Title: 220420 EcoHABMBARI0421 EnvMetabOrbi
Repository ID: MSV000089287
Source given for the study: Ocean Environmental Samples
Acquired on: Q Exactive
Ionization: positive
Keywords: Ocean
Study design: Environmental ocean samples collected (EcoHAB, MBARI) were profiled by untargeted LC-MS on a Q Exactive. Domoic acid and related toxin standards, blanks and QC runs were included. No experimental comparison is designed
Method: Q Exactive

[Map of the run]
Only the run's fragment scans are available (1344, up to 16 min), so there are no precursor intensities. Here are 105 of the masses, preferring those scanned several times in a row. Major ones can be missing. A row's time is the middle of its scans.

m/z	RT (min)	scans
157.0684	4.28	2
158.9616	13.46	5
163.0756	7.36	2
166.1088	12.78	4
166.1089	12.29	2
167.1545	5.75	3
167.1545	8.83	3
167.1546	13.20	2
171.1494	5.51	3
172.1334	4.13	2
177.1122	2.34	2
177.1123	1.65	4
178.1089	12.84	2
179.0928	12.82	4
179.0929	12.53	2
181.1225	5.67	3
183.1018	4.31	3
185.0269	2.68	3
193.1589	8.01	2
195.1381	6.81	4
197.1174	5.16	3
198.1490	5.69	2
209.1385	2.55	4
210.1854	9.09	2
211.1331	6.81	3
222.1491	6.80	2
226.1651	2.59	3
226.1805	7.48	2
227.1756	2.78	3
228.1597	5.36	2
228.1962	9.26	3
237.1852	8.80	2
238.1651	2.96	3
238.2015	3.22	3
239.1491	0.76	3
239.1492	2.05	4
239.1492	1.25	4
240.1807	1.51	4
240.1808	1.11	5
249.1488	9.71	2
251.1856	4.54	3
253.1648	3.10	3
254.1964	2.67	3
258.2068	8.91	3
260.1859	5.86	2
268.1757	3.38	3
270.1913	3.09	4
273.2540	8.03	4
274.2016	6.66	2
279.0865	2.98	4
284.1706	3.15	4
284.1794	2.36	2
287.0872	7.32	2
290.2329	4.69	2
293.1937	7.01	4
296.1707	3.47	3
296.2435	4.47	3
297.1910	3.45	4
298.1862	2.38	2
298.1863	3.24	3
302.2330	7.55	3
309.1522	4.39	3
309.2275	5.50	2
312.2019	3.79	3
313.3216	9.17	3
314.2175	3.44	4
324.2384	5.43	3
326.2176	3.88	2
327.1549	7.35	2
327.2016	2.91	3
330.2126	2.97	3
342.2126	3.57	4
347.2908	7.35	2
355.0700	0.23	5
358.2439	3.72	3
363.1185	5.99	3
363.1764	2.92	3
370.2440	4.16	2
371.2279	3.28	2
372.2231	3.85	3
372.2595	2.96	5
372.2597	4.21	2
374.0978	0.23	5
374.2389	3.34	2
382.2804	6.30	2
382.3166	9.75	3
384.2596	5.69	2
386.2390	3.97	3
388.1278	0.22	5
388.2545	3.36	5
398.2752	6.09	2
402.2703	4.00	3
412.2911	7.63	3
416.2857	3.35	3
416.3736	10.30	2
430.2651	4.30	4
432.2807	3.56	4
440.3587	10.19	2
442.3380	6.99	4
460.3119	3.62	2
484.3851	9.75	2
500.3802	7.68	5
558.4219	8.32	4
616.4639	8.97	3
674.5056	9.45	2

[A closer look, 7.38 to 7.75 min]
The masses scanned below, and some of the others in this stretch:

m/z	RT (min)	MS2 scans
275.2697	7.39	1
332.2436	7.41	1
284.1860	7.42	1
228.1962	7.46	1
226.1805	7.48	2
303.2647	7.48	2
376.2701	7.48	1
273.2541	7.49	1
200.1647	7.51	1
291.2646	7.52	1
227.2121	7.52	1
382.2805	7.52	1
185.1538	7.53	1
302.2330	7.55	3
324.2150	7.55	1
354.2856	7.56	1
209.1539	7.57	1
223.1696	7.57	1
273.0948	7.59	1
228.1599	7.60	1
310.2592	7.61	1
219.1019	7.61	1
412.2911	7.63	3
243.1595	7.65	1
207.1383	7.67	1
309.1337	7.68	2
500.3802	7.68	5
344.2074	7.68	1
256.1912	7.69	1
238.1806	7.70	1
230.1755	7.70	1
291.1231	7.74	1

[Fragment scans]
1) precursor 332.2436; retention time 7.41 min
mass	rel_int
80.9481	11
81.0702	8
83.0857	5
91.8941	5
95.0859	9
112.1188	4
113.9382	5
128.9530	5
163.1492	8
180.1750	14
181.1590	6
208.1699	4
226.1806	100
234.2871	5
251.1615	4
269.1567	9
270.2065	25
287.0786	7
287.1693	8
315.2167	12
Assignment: C17H34NO5+; most likely C17H33NO5 as [M+H]+. No structure assigned. Confidence 0.88.
Peak formulas, by exact mass:
m/z 315.2167 C17H31O5+ loss of NH3
m/z 270.2065 C15H28NO3+ loss of C2H6O2
m/z 226.1806 C13H24NO2+ loss of C4H10O3
m/z 181.1590 C12H21O+ loss of C5H13NO4
m/z 180.1750 C12H22N+ loss of C5H12O5
m/z 163.1492 C12H19+
m/z 95.0859 C7H11+
m/z 83.0857 C6H11+
m/z 81.0702 C6H9+

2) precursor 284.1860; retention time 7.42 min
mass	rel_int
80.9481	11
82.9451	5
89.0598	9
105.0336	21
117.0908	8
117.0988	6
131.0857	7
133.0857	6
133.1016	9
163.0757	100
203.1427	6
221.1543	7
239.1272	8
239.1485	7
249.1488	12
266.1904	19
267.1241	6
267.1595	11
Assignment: Best ion formula, uncertain: C15H26NO4+.

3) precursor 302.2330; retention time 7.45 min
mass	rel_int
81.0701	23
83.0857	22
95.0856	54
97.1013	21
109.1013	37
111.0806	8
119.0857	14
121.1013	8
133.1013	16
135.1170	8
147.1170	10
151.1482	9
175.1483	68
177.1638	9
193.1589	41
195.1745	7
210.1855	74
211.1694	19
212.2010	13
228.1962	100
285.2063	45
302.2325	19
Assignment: The ion is C16H32NO4+. Confidence 0.93.
Peak formulas, by exact mass:
m/z 302.2325 precursor
m/z 285.2063 C16H29O4+ loss of NH3
m/z 228.1962 C13H26NO2+ loss of C3H6O2
m/z 212.2010 C13H26NO+ loss of C3H6O3
m/z 211.1694 C13H23O2+ loss of C3H9NO2
m/z 210.1855 C13H24NO+ loss of C3H8O3
m/z 195.1745 C13H23O+ loss of C3H9NO3
m/z 193.1589 C13H21O+
m/z 177.1638 C13H21+
m/z 175.1483 C13H19+
m/z 151.1482 C11H19+ loss of C5H13NO4
m/z 147.1170 C11H15+
m/z 135.1170 C10H15+
m/z 133.1013 C10H13+
m/z 121.1013 C9H13+
m/z 119.0857 C9H11+
m/z 111.0806 C7H11O+ loss of C9H21NO3
m/z 109.1013 C8H13+ loss of C8H19NO4
m/z 97.1013 C7H13+
m/z 95.0856 C7H11+
m/z 83.0857 C6H11+
m/z 81.0701 C6H9+

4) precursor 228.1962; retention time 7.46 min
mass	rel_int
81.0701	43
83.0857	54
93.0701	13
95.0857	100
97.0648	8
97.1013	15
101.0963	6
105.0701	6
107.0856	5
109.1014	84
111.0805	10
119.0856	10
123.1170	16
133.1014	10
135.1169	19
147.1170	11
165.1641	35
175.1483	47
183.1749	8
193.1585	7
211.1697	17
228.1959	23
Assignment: The ion is C13H26NO2+. Confidence 1.00. Class: Fatty Acyls.
Peak formulas, by exact mass:
m/z 228.1959 precursor
m/z 211.1697 C13H23O2+ loss of NH3
m/z 193.1585 C13H21O+ loss of H2O + NH3
m/z 183.1749 C12H23O+ loss of CH3NO
m/z 175.1483 C13H19+ loss of 2 H2O + NH3
m/z 165.1641 C12H21+ loss of CH5NO2
m/z 147.1170 C11H15+
m/z 135.1169 C10H15+
m/z 133.1014 C10H13+
m/z 123.1170 C9H15+ loss of C4H11NO2
m/z 119.0856 C9H11+
m/z 111.0805 C7H11O+ loss of C6H15NO
m/z 109.1014 C8H13+ loss of C5H13NO2
m/z 107.0856 C8H11+
m/z 105.0701 C8H9+
m/z 101.0963 C6H13O+ loss of C7H13NO
m/z 97.1013 C7H13+ loss of C6H13NO2
m/z 97.0648 C6H9O+ loss of C7H17NO
m/z 95.0857 C7H11+ loss of C6H15NO2
m/z 93.0701 C7H9+
m/z 83.0857 C6H11+ loss of C7H15NO2
m/z 81.0701 C6H9+ loss of C7H17NO2

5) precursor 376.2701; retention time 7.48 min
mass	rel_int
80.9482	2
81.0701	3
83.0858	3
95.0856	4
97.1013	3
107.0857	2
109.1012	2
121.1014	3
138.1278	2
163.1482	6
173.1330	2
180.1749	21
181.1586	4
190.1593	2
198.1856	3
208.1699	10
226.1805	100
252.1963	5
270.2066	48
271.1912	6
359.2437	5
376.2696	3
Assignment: C19H38NO6+; most likely C19H37NO6 as [M+H]+. No structure assigned. Confidence 0.96.
Possible structures for C19H37NO6 [M+H]+ (probability):
NC(=O)CCCCCCCCCCCC(=O)OCCOCCOCCO (in silico) 10%
not listed 90%
Peak formulas, by exact mass:
m/z 376.2696 precursor
m/z 359.2437 C19H35O6+ loss of NH3
m/z 271.1912 C15H27O4+ loss of C4H11NO2
m/z 270.2066 C15H28NO3+ loss of C4H10O3
m/z 226.1805 C13H24NO2+ loss of C6H14O4
m/z 180.1749 C12H22N+ loss of C7H16O6
m/z 163.1482 C12H19+

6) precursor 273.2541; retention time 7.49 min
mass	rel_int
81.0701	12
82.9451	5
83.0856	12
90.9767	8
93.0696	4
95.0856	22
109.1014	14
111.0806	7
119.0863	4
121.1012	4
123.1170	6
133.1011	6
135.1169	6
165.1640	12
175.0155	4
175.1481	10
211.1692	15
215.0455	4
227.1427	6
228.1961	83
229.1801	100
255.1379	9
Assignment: Precursor loses C2H7N to 228.1961. Fragments with one fitting formula: 165.1640 C12H21+, 123.1170 C9H15+, 109.1014 C8H13+, 95.0856 C7H11+, 83.0856 C6H11+, 81.0701 C6H9+.

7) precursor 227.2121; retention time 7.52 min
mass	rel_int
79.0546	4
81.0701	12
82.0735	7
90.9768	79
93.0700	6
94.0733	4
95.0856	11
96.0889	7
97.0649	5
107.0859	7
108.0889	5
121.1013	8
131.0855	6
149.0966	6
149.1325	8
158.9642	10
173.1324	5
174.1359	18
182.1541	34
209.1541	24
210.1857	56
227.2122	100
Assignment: C13H27N2O+; most likely C13H26N2O as [M+H]+. No structure assigned.

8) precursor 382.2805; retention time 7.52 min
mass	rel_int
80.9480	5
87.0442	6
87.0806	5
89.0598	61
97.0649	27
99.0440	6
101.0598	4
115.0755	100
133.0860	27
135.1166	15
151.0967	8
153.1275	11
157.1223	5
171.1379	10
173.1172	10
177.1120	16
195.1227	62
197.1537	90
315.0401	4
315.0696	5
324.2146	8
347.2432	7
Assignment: Best ion formula, uncertain: C18H40NO7+. Confidence 0.78.
Peak formulas, by exact mass:
m/z 347.2432 C18H35O6+ loss of H2O + NH3
m/z 197.1537 C12H21O2+
m/z 195.1227 C8H19O5+ loss of C10H21NO2
m/z 177.1120 C8H17O4+
m/z 173.1172 C9H17O3+
m/z 171.1379 C10H19O2+
m/z 157.1223 C9H17O2+
m/z 153.1275 C10H17O+
m/z 151.0967 C6H15O4+
m/z 135.1166 C10H15+
m/z 133.0860 C6H13O3+
m/z 115.0755 C6H11O2+
m/z 101.0598 C5H9O2+
m/z 99.0440 C5H7O2+
m/z 97.0649 C6H9O+
m/z 89.0598 C4H9O2+
m/z 87.0806 C5H11O+
m/z 87.0442 C4H7O2+

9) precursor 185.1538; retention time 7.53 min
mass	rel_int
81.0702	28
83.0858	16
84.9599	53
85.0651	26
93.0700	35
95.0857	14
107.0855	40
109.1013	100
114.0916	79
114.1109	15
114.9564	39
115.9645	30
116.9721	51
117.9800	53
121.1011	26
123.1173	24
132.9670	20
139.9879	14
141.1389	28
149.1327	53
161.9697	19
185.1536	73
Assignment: Best ion formula, uncertain: C11H21O2+. The call may need more than this one scan.

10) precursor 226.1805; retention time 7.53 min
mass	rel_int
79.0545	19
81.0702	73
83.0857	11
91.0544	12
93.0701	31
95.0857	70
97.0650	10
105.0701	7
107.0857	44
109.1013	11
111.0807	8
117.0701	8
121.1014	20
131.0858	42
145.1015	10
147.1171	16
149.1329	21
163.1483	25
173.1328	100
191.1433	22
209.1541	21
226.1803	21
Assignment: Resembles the [M+H-H2O]+ spectrum of Brassylic acid (O=C(O)CCCCCCCCCCCC(=O)O, m/z 227.1642); the precursor differs by +HN -O. That gives C13H24NO2+. Likely change: O replaced by NH (such as acid to amide). Treat the relationship as a lead only.
Peak formulas, by exact mass:
m/z 226.1803 precursor
m/z 209.1541 C13H21O2+ loss of NH3
m/z 191.1433 C13H19O+ loss of H2O + NH3
m/z 173.1328 C13H17+ loss of 2 H2O + NH3
m/z 163.1483 C12H19+ loss of CH5NO2
m/z 149.1329 C11H17+ loss of C2H7NO2
m/z 147.1171 C11H15+
m/z 145.1015 C11H13+
m/z 131.0858 C10H11+
m/z 121.1014 C9H13+ loss of C4H11NO2
m/z 117.0701 C9H9+
m/z 111.0807 C7H11O+ loss of C6H13NO
m/z 109.1013 C8H13+ loss of C5H11NO2
m/z 107.0857 C8H11+ loss of C5H13NO2
m/z 105.0701 C8H9+
m/z 97.0650 C6H9O+ loss of C7H15NO
m/z 95.0857 C7H11+ loss of C6H13NO2
m/z 93.0701 C7H9+ loss of C6H15NO2
m/z 91.0544 C7H7+
m/z 83.0857 C6H11+ loss of C7H13NO2
m/z 81.0702 C6H9+ loss of C7H15NO2
m/z 79.0545 C6H7+ loss of C7H17NO2

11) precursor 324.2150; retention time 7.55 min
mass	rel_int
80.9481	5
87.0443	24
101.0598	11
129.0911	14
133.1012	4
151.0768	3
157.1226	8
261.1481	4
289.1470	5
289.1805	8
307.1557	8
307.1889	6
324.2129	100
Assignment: Tentative formulas, best first: C16H31NNaO4+, score 0.11. Precursor loses NH3 to 307.1889. Fragments with one fitting formula: 157.1226 C9H17O2+, 133.1012 C10H13+, 129.0911 C7H13O2+, 101.0598 C5H9O2+, 87.0443 C4H7O2+.

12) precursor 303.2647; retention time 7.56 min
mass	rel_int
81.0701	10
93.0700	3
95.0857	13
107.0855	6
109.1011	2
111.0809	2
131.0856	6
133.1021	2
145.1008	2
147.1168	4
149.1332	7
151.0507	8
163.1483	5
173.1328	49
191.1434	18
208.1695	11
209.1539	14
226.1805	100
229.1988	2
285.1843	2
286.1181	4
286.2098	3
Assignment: Tentative formulas, best first: C16H35N2O3+, score 0.14. Fragments with one fitting formula: 95.0857 C7H11+, 81.0701 C6H9+.

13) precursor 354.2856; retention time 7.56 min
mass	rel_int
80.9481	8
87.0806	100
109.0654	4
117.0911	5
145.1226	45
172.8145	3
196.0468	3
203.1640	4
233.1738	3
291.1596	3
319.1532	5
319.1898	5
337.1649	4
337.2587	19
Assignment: C17H40NO6+; most likely C17H36O6 as [M+NH4]+. No structure assigned. Confidence 0.97. Class: Organooxygen compounds.
Possible structures for C17H36O6 [M+NH4]+ (probability):
CCOCC(C)OCC(C)OCC(C)OCC(C)OCC(C)O 49%
CCOC(C)COC(C)COC(C)COC(C)COC(C)CO 7%
not listed 44%
Peak formulas, by exact mass:
m/z 337.2587 C17H37O6+ loss of NH3
m/z 145.1226 C8H17O2+
m/z 117.0911 C6H13O2+
m/z 87.0806 C5H11O+

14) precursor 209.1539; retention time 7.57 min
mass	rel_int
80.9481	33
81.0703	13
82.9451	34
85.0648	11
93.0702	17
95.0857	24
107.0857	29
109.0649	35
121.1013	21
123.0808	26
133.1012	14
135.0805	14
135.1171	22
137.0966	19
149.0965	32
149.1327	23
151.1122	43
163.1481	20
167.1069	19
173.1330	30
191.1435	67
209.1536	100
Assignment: The ion is C13H21O2+. Confidence 1.00.
Peak formulas, by exact mass:
m/z 209.1536 precursor
m/z 191.1435 C13H19O+ loss of H2O
m/z 173.1330 C13H17+ loss of 2 H2O
m/z 167.1069 C10H15O2+ loss of C3H6
m/z 163.1481 C12H19+ loss of CH2O2
m/z 151.1122 C10H15O+ loss of C3H6O
m/z 149.1327 C11H17+ loss of C2H4O2
m/z 149.0965 C10H13O+ loss of C3H8O
m/z 137.0966 C9H13O+ loss of C4H8O
m/z 135.1171 C10H15+ loss of C3H6O2
m/z 135.0805 C9H11O+ loss of C4H10O
m/z 133.1012 C10H13+ loss of C3H8O2
m/z 123.0808 C8H11O+ loss of C5H10O
m/z 121.1013 C9H13+ loss of C4H8O2
m/z 109.0649 C7H9O+ loss of C6H12O
m/z 107.0857 C8H11+ loss of C5H10O2
m/z 95.0857 C7H11+ loss of C6H10O2
m/z 93.0702 C7H9+ loss of C6H12O2
m/z 85.0648 C5H9O+ loss of C8H12O
m/z 81.0703 C6H9+ loss of C7H12O2

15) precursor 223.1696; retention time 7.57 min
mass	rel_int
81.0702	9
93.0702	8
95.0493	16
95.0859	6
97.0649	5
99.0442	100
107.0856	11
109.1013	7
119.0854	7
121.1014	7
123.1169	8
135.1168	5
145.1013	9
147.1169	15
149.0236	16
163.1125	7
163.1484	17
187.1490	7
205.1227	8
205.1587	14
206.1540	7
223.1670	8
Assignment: The ion is C14H23O2+. Confidence 1.00.
Peak formulas, by exact mass:
m/z 223.1670 precursor
m/z 205.1587 C14H21O+ loss of H2O
m/z 187.1490 C14H19+ loss of 2 H2O
m/z 163.1484 C12H19+ loss of C2H4O2
m/z 163.1125 C11H15O+ loss of C3H8O
m/z 147.1169 C11H15+ loss of C3H8O2
m/z 145.1013 C11H13+
m/z 135.1168 C10H15+ loss of C4H8O2
m/z 123.1169 C9H15+ loss of C5H8O2
m/z 121.1014 C9H13+ loss of C5H10O2
m/z 119.0854 C9H11+ loss of C5H12O2
m/z 109.1013 C8H13+ loss of C6H10O2
m/z 107.0856 C8H11+ loss of C6H12O2
m/z 99.0442 C5H7O2+ loss of C9H16
m/z 97.0649 C6H9O+ loss of C8H14O
m/z 95.0859 C7H11+ loss of C7H12O2
m/z 95.0493 C6H7O+ loss of C8H16O
m/z 93.0702 C7H9+ loss of C7H14O2
m/z 81.0702 C6H9+ loss of C8H14O2

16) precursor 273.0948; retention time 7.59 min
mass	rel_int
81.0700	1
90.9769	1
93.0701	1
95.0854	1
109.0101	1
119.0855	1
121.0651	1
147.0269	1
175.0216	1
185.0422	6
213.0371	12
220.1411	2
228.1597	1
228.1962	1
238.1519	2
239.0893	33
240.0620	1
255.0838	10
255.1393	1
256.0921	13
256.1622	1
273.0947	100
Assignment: Tentative formulas, best first: C10H18NaO7+, score 0.54; C16H17O2S+, score 0.41. The first would be C10H18O7 as [M+Na]+. Assuming C10H18NaO7+: assigned ions: 255.0838 C10H16NaO6+, 213.0371 C7H10NaO6+, 185.0422 C6H10NaO5+. Precursor loses H2O to 255.0838.

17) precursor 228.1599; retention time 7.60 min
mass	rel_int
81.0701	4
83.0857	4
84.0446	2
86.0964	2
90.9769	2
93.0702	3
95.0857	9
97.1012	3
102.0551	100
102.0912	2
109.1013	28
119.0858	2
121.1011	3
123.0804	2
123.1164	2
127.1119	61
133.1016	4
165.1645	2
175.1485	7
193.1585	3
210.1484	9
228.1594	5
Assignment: Level 3: C12H21NO3 | [M+H]+ | C8-homoserine lactone or isomer | CCCCCCCC(=O)NC1CCOC1=O. (Organic acids and derivatives > Carboxylic acids and derivatives).
Peak formulas, by exact mass:
m/z 228.1594 precursor
m/z 210.1484 C12H20NO2+ loss of H2O
m/z 127.1119 C8H15O+ loss of C4H7NO2
m/z 109.1013 C8H13+ loss of C4H9NO3
m/z 102.0551 C4H8NO2+ loss of C8H14O
m/z 84.0446 C4H6NO+ loss of C8H16O2
m/z 83.0857 C6H11+ loss of C6H11NO3
m/z 81.0701 C6H9+ loss of C6H13NO3

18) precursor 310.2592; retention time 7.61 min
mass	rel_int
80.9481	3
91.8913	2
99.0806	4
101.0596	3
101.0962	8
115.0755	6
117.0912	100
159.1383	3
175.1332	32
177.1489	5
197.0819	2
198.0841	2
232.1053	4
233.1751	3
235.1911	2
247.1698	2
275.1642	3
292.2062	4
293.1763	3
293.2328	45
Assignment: C15H36NO5+; most likely C15H32O5 as [M+NH4]+. No structure assigned. Confidence 0.96. Class: Organooxygen compounds.
Possible structures for C15H32O5 [M+NH4]+ (probability):
CCCOCC(C)OCC(C)OCC(C)OCC(C)O 8%
CC(C)OC(C)COC(C)COC(C)COC(C)CO 5%
2-[2-[2-(2-propoxypropoxy)propoxy]propoxy]propan-1-ol, CCCOC(C)COC(C)COC(C)COC(C)CO (in silico) 4%
CCCOCCCOCCCOCCCOCCCO (in silico) 3%
CC(O)COC(C)COC(C)COC(C)COC(C)C 3%
not listed 77%
Peak formulas, by exact mass:
m/z 293.2328 C15H33O5+ loss of NH3
m/z 177.1489 C9H21O3+ loss of C6H15NO2
m/z 117.0912 C6H13O2+
m/z 115.0755 C6H11O2+
m/z 101.0962 C6H13O+
m/z 99.0806 C6H11O+

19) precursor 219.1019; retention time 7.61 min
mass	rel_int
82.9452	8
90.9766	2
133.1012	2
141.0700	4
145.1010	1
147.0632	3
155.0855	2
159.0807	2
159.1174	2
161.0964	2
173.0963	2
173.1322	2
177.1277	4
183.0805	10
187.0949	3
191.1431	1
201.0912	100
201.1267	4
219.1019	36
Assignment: The ion is C13H15O3+. Confidence 0.98.
Peak formulas, by exact mass:
m/z 219.1019 precursor
m/z 201.0912 C13H13O2+ loss of H2O
m/z 183.0805 C13H11O+ loss of 2 H2O

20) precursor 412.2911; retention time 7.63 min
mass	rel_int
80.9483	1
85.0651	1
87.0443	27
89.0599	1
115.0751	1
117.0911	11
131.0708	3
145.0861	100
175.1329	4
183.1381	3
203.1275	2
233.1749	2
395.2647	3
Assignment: C19H42NO8+; most likely C19H38O8 as [M+NH4]+. No structure assigned. Confidence 0.89.
Peak formulas, by exact mass:
m/z 145.0861 C7H13O3+
m/z 117.0911 C6H13O2+
m/z 87.0443 C4H7O2+

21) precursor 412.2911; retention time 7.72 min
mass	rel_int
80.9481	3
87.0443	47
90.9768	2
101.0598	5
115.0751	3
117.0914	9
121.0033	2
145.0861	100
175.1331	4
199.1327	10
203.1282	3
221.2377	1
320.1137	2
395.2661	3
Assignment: C19H42NO8+; most likely C19H38O8 as [M+NH4]+. No structure assigned. Confidence 0.87.
Peak formulas, by exact mass:
m/z 199.1327 C11H19O3+
m/z 175.1331 C9H19O3+
m/z 145.0861 C7H13O3+
m/z 117.0914 C6H13O2+
m/z 101.0598 C5H9O2+
m/z 87.0443 C4H7O2+

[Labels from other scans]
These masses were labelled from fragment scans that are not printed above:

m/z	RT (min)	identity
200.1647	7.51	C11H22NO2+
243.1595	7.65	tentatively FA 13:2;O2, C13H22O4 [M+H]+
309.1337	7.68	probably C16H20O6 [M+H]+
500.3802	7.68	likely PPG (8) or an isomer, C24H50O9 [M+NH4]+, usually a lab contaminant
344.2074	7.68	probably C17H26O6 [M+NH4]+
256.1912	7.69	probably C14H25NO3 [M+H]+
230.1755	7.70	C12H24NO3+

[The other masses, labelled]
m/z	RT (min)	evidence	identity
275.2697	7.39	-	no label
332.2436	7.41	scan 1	probably C17H33NO5 [M+H]+
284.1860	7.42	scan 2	tentatively C15H26NO4+
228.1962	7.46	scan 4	C13H26NO2+
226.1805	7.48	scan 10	C13H24NO2+
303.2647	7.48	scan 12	no label
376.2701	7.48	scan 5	probably C19H37NO6 [M+H]+
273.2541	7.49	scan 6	no label
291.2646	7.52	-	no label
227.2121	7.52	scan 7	probably C13H26N2O [M+H]+
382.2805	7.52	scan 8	tentatively C18H40NO7+
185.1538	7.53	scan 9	tentatively C11H21O2+
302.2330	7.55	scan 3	C16H32NO4+
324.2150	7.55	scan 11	no label
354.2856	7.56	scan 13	probably C17H36O6 [M+NH4]+
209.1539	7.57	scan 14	C13H21O2+
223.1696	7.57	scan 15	C14H23O2+
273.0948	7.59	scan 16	no label
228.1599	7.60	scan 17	tentatively C8-homoserine lactone or an isomer, C12H21NO3 [M+H]+
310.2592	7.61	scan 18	probably C15H32O5 [M+NH4]+
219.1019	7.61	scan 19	C13H15O3+
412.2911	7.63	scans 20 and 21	probably C19H38O8 [M+NH4]+
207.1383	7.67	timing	probably [M+H-2H2O]+ of the molecule that gives 243.1595 (tentatively FA 13:2;O2)
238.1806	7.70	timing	probably [M+H-H2O]+ of the molecule that gives 256.1912 (C14H25NO3)
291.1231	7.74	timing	probably [M+H-H2O]+ of the molecule that gives 309.1337 (C16H20O6)

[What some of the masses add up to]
- At 7.65 min, 2 masses probably come from one molecule, tentatively FA 13:2;O2 (C13H22O4): 243.1595 [M+H]+ and 207.1383 [M+H-2H2O]+.
- At 7.68 min, 2 masses probably come from one molecule, C16H20O6: 309.1337 [M+H]+ and 291.1231 [M+H-H2O]+.
- At 7.69 min, 2 masses probably come from one molecule, C14H25NO3: 256.1912 [M+H]+ and 238.1806 [M+H-H2O]+.